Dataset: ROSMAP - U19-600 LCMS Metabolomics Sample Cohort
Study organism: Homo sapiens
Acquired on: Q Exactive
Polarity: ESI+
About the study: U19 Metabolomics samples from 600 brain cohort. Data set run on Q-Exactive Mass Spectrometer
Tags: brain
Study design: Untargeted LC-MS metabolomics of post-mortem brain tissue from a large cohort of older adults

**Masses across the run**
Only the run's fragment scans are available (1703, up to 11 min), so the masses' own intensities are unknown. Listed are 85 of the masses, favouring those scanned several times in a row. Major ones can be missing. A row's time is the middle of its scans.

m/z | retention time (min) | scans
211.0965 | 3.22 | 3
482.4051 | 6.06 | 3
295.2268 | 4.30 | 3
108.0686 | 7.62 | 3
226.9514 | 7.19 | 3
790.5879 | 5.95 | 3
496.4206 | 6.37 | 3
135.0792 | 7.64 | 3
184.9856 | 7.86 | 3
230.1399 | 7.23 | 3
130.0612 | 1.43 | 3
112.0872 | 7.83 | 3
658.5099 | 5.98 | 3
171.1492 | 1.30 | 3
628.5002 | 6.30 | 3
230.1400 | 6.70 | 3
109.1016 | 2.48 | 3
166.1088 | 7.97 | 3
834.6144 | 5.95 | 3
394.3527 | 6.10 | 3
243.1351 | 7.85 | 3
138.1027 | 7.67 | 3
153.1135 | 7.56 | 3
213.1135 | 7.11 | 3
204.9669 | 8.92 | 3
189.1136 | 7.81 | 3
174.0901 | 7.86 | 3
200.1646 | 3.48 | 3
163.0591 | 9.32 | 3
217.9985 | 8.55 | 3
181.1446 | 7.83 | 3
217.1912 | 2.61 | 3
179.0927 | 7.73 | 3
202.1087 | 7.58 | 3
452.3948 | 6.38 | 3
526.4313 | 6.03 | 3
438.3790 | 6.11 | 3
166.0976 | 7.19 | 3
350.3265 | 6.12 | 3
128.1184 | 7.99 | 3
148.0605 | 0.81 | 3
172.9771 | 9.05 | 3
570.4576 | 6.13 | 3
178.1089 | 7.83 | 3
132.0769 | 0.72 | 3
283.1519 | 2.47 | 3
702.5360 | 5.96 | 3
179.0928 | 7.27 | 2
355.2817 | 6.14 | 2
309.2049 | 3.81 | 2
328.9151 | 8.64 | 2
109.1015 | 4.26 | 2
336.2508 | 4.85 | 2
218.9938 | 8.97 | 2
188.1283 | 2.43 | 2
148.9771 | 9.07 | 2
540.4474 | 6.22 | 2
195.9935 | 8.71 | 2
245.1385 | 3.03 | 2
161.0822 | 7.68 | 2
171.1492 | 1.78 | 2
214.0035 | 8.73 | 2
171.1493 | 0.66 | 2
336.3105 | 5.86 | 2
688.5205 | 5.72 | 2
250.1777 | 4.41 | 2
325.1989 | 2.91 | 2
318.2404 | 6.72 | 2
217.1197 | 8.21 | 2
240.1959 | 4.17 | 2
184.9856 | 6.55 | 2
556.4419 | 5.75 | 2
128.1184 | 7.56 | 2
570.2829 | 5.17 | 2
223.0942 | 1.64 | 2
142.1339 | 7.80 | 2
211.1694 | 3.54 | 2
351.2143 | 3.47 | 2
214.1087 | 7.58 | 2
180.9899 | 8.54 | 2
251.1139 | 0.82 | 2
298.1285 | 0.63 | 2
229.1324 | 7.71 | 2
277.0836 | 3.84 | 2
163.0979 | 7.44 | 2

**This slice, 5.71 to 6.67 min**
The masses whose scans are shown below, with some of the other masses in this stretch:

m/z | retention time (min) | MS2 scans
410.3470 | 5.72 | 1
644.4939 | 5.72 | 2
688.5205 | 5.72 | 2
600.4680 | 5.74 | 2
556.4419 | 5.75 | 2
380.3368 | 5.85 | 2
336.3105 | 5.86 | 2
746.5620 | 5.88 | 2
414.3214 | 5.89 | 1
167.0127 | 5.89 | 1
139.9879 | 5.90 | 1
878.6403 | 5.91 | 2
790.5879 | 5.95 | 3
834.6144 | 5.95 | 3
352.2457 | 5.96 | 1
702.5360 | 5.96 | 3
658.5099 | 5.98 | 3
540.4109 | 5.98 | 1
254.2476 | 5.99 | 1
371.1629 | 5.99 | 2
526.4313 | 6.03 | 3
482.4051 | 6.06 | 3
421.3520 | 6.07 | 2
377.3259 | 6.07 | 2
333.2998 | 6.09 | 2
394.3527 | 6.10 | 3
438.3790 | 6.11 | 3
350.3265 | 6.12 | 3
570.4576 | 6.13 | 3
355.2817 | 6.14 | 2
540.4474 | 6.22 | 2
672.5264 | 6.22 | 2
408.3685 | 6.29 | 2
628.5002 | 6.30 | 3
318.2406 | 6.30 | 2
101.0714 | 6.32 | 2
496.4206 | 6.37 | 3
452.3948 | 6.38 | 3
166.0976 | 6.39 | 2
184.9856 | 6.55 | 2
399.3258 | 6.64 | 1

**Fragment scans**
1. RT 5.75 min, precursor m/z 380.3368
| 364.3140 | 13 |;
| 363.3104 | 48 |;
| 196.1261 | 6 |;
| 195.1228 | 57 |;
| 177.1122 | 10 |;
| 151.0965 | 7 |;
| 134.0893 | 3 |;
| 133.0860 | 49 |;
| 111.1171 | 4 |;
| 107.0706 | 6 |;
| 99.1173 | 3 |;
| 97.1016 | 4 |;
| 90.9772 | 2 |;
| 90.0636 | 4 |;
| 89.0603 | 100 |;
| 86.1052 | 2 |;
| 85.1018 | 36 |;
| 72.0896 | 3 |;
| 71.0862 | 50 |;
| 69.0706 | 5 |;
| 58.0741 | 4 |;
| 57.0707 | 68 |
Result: [M+NH4]+ of C20H42O5; probably 3,6,9,12-Tetraoxatetracosan-1-ol, CCCCCCCCCCCCOCCOCCOCCOCCO or a near isomer.
Annotated peaks:
- 57.0707: C4H9+
- 69.0706: C5H9+
- 71.0862: C5H11+
- 85.1018: C6H13+
- 107.0706: C4H11O3+
- 151.0965: C6H15O4+
- 195.1228: C8H19O5+

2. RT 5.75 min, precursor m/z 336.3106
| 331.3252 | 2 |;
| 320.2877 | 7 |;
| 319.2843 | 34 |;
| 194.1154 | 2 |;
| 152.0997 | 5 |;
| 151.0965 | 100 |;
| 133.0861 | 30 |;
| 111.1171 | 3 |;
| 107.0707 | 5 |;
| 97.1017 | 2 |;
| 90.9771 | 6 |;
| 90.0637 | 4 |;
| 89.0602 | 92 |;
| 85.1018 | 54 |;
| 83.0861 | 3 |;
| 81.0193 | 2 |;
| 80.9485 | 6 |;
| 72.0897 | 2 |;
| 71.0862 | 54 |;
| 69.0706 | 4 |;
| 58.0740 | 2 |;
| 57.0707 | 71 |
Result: [M+NH4]+ of C18H38O4; probably Triethylene Glycol Monododecyl Ether, CCCCCCCCCCCCOCCOCCOCCO or a near isomer. Class: Organooxygen compounds.
Annotated peaks:
- 57.0707: C4H9+
- 71.0862: C5H11+
- 85.1018: C6H13+
- 107.0707: C4H11O3+
- 151.0965: C6H15O4+

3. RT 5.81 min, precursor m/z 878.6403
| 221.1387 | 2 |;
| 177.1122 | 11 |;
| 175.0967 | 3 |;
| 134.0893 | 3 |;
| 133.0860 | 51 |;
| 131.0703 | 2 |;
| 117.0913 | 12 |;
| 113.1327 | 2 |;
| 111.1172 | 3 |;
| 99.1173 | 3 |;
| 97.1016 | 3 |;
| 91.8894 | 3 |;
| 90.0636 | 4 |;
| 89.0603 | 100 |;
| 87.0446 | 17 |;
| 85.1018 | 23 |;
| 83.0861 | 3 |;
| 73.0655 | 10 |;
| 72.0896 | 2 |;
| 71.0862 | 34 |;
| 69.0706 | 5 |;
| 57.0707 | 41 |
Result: Tentatively CCCCCCCCCCCCCOCCOCCOCCOCCOCCOCCOCCOCCOCCOCCOCCOCCOCCOCCOCCO or a related isomer (C43H88O16, [M+NH4]+).
Possible structures for C43H88O16 [M+NH4]+ (probability):
- CCCCCCCCCCCCCOCCOCCOCCOCCOCCOCCOCCOCCOCCOCCOCCOCCOCCOCCOCCO (0.28)
- CC(C)CCCCCCCCCCOCCOCCOCCOCCOCCOCCOCCOCCOCCOCCOCCOCCOCCOCCOCCO (0.07)
- something else (0.65)
Annotated peaks:
- 57.0707: C4H9+
- 69.0706: C5H9+
- 71.0862: C5H11+
- 73.0655: C4H9O+
- 85.1018: C6H13+
- 87.0446: C4H7O2+
- 89.0603: C4H9O2+
- 117.0913: C6H13O2+
- 133.0860: C6H13O3+
- 177.1122: C8H17O4+

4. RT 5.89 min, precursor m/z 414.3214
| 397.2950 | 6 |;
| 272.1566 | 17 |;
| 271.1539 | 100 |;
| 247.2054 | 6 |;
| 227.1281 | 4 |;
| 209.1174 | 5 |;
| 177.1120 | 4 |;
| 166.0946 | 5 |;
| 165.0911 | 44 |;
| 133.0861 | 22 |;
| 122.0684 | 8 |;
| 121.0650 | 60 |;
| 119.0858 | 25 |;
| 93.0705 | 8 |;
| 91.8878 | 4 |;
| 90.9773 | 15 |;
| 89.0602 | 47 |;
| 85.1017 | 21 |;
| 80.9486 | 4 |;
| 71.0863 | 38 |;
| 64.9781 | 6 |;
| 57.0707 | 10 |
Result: Tentatively nonoxynol 4, CCCCCCCCCc1ccc(OCCOCCOCCOCCO)cc1 or a related isomer (C23H40O5, [M+NH4]+).
Annotated peaks:
- 57.0707: C4H9+
- 71.0863: C5H11+
- 85.1017: C6H13+
- 93.0705: C7H9+
- 119.0858: C9H11+
- 121.0650: C8H9O+
- 165.0911: C10H13O2+
- 209.1174: C12H17O3+
- 271.1539: C14H23O5+
- 397.2950: C23H41O5+ (loss of NH3)

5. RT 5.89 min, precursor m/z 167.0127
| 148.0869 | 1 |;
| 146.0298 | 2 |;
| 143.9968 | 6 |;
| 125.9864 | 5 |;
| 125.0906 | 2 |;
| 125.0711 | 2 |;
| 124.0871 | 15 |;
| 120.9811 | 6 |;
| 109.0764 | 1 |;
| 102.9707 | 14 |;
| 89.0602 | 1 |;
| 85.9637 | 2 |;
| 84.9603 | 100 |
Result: Likely calcium adduct ion: CaC5H7N2O2+.

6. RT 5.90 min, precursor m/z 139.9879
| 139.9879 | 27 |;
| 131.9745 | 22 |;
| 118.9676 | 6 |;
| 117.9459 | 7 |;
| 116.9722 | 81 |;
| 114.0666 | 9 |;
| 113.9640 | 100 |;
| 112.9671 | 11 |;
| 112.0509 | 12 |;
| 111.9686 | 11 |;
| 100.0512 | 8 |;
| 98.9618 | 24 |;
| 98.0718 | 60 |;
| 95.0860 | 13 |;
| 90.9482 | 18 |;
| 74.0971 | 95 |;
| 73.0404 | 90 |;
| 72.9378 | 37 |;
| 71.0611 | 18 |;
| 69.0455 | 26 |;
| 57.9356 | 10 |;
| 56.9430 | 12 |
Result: Likely inorganic or metal-containing ion. A better scan would help confirm this.

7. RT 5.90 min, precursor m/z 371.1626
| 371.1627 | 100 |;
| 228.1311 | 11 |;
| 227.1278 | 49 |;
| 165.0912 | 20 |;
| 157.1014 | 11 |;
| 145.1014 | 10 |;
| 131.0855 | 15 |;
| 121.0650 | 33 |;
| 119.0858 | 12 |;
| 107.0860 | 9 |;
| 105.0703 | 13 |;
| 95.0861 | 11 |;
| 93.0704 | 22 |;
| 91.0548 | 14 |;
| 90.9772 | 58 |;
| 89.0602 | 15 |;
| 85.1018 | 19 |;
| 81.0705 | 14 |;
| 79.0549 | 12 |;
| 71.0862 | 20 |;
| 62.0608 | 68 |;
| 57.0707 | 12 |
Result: Likely metal adduct ion. A better scan would help confirm this.

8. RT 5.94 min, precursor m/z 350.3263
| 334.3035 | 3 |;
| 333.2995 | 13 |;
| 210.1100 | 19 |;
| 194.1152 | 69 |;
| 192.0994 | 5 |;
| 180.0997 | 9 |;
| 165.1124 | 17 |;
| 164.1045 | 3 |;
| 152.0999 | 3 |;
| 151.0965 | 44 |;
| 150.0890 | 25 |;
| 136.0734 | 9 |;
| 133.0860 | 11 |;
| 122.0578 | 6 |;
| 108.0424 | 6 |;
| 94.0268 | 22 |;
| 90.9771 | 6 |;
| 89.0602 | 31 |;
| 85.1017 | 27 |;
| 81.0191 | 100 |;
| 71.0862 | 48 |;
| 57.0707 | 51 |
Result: Tentatively 2-[2-(2-tridecoxyethoxy)ethoxy]ethanol, CCCCCCCCCCCCCOCCOCCOCCO or a related isomer (C19H40O4, [M+NH4]+). Class: Organooxygen compounds.
Possible structures for C19H40O4 [M+NH4]+ (probability):
- 2-[2-(2-tridecoxyethoxy)ethoxy]ethanol, CCCCCCCCCCCCCOCCOCCOCCO (0.29)
- 2-[2-[2-(11-methyldodecoxy)ethoxy]ethoxy]ethanol, CC(C)CCCCCCCCCCOCCOCCOCCO (0.06)
- something else (0.65)
Annotated peaks:
- 57.0707: C4H9+
- 71.0862: C5H11+
- 85.1017: C6H13+
- 151.0965: C6H15O4+
- 165.1124: C7H17O4+

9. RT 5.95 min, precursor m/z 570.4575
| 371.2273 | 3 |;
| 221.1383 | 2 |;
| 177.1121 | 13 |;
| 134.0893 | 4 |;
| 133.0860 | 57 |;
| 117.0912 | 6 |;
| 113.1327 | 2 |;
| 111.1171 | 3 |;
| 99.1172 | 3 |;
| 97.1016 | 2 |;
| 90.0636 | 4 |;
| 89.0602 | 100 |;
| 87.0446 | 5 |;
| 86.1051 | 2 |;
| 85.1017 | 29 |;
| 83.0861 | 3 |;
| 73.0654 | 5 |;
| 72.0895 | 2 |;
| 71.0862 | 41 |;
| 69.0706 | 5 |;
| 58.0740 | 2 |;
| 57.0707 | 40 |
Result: Tentatively CCCCCCCCCCCCCOCCOCCOCCOCCOCCOCCOCCOCCO or a related isomer (C29H60O9, [M+NH4]+). Class: Organooxygen compounds.
Possible structures for C29H60O9 [M+NH4]+ (probability):
- CCCCCCCCCCCCCOCCOCCOCCOCCOCCOCCOCCOCCO (0.41)
- CC(C)CCCCCCCCCCOCCOCCOCCOCCOCCOCCOCCOCCO (0.10)
- something else (0.49)
Annotated peaks:
- 57.0707: C4H9+
- 69.0706: C5H9+
- 71.0862: C5H11+
- 73.0654: C4H9O+
- 85.1017: C6H13+
- 87.0446: C4H7O2+
- 89.0602: C4H9O2+
- 117.0912: C6H13O2+
- 133.0860: C6H13O3+
- 177.1121: C8H17O4+

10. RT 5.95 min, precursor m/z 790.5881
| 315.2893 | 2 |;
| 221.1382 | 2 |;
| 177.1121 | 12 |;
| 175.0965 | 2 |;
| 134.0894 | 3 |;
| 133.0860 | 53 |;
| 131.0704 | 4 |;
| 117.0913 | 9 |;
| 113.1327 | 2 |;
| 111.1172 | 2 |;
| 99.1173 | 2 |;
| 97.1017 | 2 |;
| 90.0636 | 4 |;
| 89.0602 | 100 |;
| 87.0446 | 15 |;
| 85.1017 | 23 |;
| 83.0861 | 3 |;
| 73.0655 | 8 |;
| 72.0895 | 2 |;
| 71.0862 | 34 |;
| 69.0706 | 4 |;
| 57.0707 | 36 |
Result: Ion C39H84NO14+, likely [M+NH4]+ of C39H80O14; structure open. Class: Organooxygen compounds.
Possible structures for C39H80O14 [M+NH4]+ (probability):
- CCCCCCCCCCCCCOCCOCCOCCOCCOCCOCCOCCOCCOCCOCCOCCOCCOCCO (0.26)
- CC(C)CCCCCCCCCCOCCOCCOCCOCCOCCOCCOCCOCCOCCOCCOCCOCCOCCO (0.05)
- something else (0.69)
Annotated peaks:
- 57.0707: C4H9+
- 71.0862: C5H11+
- 73.0655: C4H9O+
- 85.1017: C6H13+
- 87.0446: C4H7O2+
- 89.0602: C4H9O2+
- 117.0913: C6H13O2+
- 133.0860: C6H13O3+
- 177.1121: C8H17O4+

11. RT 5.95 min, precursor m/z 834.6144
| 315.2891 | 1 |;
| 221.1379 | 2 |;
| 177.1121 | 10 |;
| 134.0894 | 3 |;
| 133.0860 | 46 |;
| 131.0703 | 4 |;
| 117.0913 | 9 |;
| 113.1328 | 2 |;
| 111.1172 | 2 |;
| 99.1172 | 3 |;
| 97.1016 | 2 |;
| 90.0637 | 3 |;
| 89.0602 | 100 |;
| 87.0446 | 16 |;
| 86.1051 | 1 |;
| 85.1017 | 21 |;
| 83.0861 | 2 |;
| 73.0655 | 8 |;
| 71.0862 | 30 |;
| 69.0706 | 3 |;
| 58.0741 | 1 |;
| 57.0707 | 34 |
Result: Ion C41H88NO15+, likely [M+NH4]+ of C41H84O15; structure open. Class: Organooxygen compounds.
Possible structures for C41H84O15 [M+NH4]+ (probability):
- CCCCCCCCCCCCCOCCOCCOCCOCCOCCOCCOCCOCCOCCOCCOCCOCCOCCOCCO (0.28)
- CC(C)CCCCCCCCCCOCCOCCOCCOCCOCCOCCOCCOCCOCCOCCOCCOCCOCCOCCO (0.06)
- something else (0.66)
Annotated peaks:
- 57.0707: C4H9+
- 71.0862: C5H11+
- 73.0655: C4H9O+
- 85.1017: C6H13+
- 87.0446: C4H7O2+
- 89.0602: C4H9O2+
- 117.0913: C6H13O2+
- 133.0860: C6H13O3+
- 177.1121: C8H17O4+

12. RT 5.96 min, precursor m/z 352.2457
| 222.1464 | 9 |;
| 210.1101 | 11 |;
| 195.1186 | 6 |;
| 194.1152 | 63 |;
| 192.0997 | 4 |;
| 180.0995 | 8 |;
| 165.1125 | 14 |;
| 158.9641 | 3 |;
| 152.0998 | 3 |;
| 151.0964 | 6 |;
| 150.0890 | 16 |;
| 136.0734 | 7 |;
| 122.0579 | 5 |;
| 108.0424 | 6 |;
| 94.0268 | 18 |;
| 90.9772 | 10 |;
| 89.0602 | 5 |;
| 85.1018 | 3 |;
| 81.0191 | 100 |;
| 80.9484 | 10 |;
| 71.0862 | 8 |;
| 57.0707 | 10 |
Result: Ion C18H35NNaO4+, likely [M+Na]+ of C18H35NO4; structure open.
Possible structures for C18H35NO4 [M+Na]+ (probability):
- CCCCCCCCC1OOC(CCCCCCCC(N)=O)O1 (in silico) (0.19)
- something else (0.81)
Annotated peaks:
- 57.0707: C4H9+
- 71.0862: C5H11+
- 94.0268: C3H5NNaO+
- 108.0424: C4H7NNaO+
- 122.0579: C5H9NNaO+
- 136.0734: C6H11NNaO+
- 150.0890: C7H13NNaO+
- 151.0964: C6H15O4+
- 165.1125: C7H17O4+
- 180.0995: C8H15NNaO2+
- 194.1152: C9H17NNaO2+
- 210.1101: C9H17NNaO3+
- 222.1464: C11H21NNaO2+

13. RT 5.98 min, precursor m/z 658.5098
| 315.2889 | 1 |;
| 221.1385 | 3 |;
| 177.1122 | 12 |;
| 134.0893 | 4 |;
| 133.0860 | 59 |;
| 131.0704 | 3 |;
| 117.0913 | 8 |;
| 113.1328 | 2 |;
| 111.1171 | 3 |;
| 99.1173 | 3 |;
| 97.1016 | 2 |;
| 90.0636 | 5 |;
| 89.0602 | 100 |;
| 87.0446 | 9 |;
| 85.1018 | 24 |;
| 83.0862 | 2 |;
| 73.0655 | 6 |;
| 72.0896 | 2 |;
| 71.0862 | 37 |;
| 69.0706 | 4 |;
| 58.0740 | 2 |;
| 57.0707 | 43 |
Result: Tentatively C13-Alcohol-10-ethoxylate, CCCCCCCCCCCCCOCCOCCOCCOCCOCCOCCOCCOCCOCCOCCO or a related isomer (C33H68O11, [M+NH4]+).
Possible structures for C33H68O11 [M+NH4]+ (probability):
- C13-Alcohol-10-ethoxylate, CCCCCCCCCCCCCOCCOCCOCCOCCOCCOCCOCCOCCOCCOCCO (0.38)
- CC(C)CCCCCCCCCCOCCOCCOCCOCCOCCOCCOCCOCCOCCOCCO (0.04)
- something else (0.58)
Annotated peaks:
- 57.0707: C4H9+
- 69.0706: C5H9+
- 71.0862: C5H11+
- 73.0655: C4H9O+
- 85.1018: C6H13+
- 87.0446: C4H7O2+
- 89.0602: C4H9O2+
- 117.0913: C6H13O2+
- 133.0860: C6H13O3+
- 177.1122: C8H17O4+

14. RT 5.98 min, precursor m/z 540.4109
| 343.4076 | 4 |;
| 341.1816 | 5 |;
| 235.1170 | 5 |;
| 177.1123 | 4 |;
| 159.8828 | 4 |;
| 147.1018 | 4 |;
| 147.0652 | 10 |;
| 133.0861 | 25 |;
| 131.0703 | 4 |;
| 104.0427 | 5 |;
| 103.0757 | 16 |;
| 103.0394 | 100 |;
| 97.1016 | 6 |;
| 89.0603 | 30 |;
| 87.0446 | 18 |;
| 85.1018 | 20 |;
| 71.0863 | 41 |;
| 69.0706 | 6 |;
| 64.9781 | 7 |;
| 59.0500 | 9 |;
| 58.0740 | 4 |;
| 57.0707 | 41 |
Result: Tentatively CCCCCCCCCCCCCOCCOCCOCCOCCOCCOCCOCC(=O)O or a related isomer (C27H54O9, [M+NH4]+). Class: Carboxylic acids and derivatives.
Annotated peaks:
- 57.0707: C4H9+
- 59.0500: C3H7O+
- 69.0706: C5H9+
- 71.0863: C5H11+
- 85.1018: C6H13+
- 87.0446: C4H7O2+
- 89.0603: C4H9O2+
- 97.1016: C7H13+
- 103.0394: C4H7O3+
- 103.0757: C5H11O2+
- 133.0861: C6H13O3+
- 147.0652: C6H11O4+
- 341.1816: C14H29O9+

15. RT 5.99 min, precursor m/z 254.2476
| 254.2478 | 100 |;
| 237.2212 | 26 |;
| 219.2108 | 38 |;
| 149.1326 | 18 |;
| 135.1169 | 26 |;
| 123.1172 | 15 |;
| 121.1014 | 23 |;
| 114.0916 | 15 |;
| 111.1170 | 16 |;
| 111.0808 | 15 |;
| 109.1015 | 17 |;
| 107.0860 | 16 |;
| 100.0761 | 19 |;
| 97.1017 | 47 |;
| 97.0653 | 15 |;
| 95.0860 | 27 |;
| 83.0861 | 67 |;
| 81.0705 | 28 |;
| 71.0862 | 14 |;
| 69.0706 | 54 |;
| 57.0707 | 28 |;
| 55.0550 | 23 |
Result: Ion C16H32NO+, likely [M+H]+ of C16H31NO; structure open. Class: Fatty Acyls.
Annotated peaks:
- 55.0550: C4H7+
- 57.0707: C4H9+
- 69.0706: C5H9+
- 71.0862: C5H11+
- 81.0705: C6H9+
- 83.0861: C6H11+
- 95.0860: C7H11+
- 97.0653: C6H9O+
- 97.1017: C7H13+
- 100.0761: C5H10NO+
- 107.0860: C8H11+
- 109.1015: C8H13+
- 111.0808: C7H11O+
- 111.1170: C8H15+
- 114.0916: C6H12NO+
- 121.1014: C9H13+
- 123.1172: C9H15+
- 135.1169: C10H15+
- 219.2108: C16H27+ (loss of H2O + NH3)
- 237.2212: C16H29O+ (loss of NH3)
- 254.2478: precursor

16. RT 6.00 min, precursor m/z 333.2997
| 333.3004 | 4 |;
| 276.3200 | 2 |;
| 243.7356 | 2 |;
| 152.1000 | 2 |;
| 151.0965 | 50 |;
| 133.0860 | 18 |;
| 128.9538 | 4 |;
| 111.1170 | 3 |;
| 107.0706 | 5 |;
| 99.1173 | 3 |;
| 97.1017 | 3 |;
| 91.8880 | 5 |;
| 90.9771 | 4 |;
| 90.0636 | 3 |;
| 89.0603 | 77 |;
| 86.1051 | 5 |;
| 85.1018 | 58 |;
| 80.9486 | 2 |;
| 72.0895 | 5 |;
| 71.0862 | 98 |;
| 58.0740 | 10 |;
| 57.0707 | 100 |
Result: Elutes with scan 8, and the two masses fit one molecule, C19H40O4, as [M+NH4]+ there and [M+H]+ here. Tentatively 2-[2-(2-tridecoxyethoxy)ethoxy]ethanol, CCCCCCCCCCCCCOCCOCCOCCO or a related isomer (C19H40O4, [M+H]+). Class: Organooxygen compounds.
Annotated peaks:
- 57.0707: C4H9+
- 71.0862: C5H11+
- 85.1018: C6H13+
- 107.0706: C4H11O3+
- 151.0965: C6H15O4+
- 333.3004: precursor

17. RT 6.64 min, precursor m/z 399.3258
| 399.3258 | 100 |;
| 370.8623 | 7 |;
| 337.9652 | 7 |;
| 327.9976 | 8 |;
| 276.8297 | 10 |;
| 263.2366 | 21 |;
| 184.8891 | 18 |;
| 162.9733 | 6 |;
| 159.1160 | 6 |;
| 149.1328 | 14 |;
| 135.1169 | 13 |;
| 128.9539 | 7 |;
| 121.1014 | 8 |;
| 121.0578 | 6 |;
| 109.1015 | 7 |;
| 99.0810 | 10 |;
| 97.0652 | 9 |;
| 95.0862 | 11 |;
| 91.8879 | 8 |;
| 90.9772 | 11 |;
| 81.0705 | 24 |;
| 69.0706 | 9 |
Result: Tentative composition C27H43O2+.

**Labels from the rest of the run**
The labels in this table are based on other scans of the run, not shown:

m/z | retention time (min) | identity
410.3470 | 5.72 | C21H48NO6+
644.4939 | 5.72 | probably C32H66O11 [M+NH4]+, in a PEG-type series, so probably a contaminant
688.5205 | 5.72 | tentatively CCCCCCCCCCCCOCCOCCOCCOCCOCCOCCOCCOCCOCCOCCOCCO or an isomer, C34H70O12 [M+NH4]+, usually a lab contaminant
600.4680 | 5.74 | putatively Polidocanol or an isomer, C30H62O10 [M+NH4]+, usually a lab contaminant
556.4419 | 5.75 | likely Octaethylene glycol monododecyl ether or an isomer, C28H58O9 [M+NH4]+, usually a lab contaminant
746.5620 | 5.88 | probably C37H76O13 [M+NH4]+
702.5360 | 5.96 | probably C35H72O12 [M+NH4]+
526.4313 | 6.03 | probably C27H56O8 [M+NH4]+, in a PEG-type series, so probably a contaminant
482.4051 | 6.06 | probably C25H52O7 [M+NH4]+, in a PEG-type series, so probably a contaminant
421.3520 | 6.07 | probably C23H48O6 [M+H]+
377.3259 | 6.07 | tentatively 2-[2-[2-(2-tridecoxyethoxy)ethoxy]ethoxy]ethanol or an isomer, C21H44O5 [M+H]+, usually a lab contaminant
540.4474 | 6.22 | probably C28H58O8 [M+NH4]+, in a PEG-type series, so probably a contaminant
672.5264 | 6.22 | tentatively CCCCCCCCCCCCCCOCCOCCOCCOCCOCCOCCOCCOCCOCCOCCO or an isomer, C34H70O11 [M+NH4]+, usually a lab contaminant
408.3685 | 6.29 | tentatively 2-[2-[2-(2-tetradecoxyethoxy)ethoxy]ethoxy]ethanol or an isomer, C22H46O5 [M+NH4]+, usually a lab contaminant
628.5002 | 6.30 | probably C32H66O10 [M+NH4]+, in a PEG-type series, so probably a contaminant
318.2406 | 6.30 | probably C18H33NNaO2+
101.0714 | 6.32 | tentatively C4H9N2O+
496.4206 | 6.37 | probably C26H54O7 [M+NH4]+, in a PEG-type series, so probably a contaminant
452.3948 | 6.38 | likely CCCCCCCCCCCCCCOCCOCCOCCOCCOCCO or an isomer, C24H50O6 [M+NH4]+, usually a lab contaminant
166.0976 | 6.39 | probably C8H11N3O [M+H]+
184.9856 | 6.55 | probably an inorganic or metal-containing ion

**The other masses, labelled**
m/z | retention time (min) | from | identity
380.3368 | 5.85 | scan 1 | likely 3,6,9,12-Tetraoxatetracosan-1-ol or an isomer, C20H42O5 [M+NH4]+, usually a lab contaminant
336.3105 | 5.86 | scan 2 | likely Triethylene Glycol Monododecyl Ether or an isomer, C18H38O4 [M+NH4]+, usually a lab contaminant
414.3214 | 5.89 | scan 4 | tentatively nonoxynol 4 or an isomer, C23H40O5 [M+NH4]+, usually a lab contaminant
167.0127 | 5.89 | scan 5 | probably a calcium adduct ion
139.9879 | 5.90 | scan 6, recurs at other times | probably an inorganic or metal-containing ion (perhaps background, or a peak's tail)
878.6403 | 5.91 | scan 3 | tentatively CCCCCCCCCCCCCOCCOCCOCCOCCOCCOCCOCCOCCOCCOCCOCCOCCOCCOCCOCCO or an isomer, C43H88O16 [M+NH4]+, usually a lab contaminant
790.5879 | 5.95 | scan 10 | probably C39H80O14 [M+NH4]+
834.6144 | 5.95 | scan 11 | probably C41H84O15 [M+NH4]+
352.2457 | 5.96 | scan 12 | probably C18H35NO4 [M+Na]+
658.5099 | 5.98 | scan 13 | tentatively C13-Alcohol-10-ethoxylate or an isomer, C33H68O11 [M+NH4]+, usually a lab contaminant
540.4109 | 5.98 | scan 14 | tentatively CCCCCCCCCCCCCOCCOCCOCCOCCOCCOCCOCC(=O)O or an isomer, C27H54O9 [M+NH4]+, usually a lab contaminant
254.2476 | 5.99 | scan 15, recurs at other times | probably C16H31NO [M+H]+ (perhaps background, or a peak's tail)
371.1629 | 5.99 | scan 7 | probably a metal adduct ion
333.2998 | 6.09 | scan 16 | tentatively 2-[2-(2-tridecoxyethoxy)ethoxy]ethanol or an isomer, C19H40O4 [M+H]+, usually a lab contaminant
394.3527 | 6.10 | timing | probably [M+NH4]+ of the molecule that gives 377.3259 (C21H44O5), usually a lab contaminant
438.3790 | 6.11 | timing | probably [M+NH4]+ of the molecule that gives 421.3520 (C23H48O6)
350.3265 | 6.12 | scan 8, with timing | probably [M+NH4]+ of the molecule that gives 333.2998 (tentatively 2-[2-(2-tridecoxyethoxy)ethoxy]ethanol or an isomer), usually a lab contaminant
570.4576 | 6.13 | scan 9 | tentatively CCCCCCCCCCCCCOCCOCCOCCOCCOCCOCCOCCOCCO or an isomer, C29H60O9 [M+NH4]+, usually a lab contaminant
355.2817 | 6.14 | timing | probably [M+Na]+ of the molecule that gives 333.2998 (tentatively 2-[2-(2-tridecoxyethoxy)ethoxy]ethanol or an isomer), usually a lab contaminant
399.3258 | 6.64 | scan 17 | tentatively C27H43O2+

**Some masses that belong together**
- At 6.07 min, 2 masses probably come from one molecule, C23H48O6: 421.3520 [M+H]+ and 438.3790 [M+NH4]+.
- At 6.07 min, 2 masses probably come from one molecule, tentatively 2-[2-[2-(2-tridecoxyethoxy)ethoxy]ethoxy]ethanol or an isomer (C21H44O5), usually a lab contaminant: 377.3259 [M+H]+ and 394.3527 [M+NH4]+.
- At 6.09 min, 3 masses probably come from one molecule, tentatively 2-[2-(2-tridecoxyethoxy)ethoxy]ethanol or an isomer (C19H40O4), usually a lab contaminant: 333.2998 [M+H]+, 355.2817 [M+Na]+ and 350.3265 [M+NH4]+.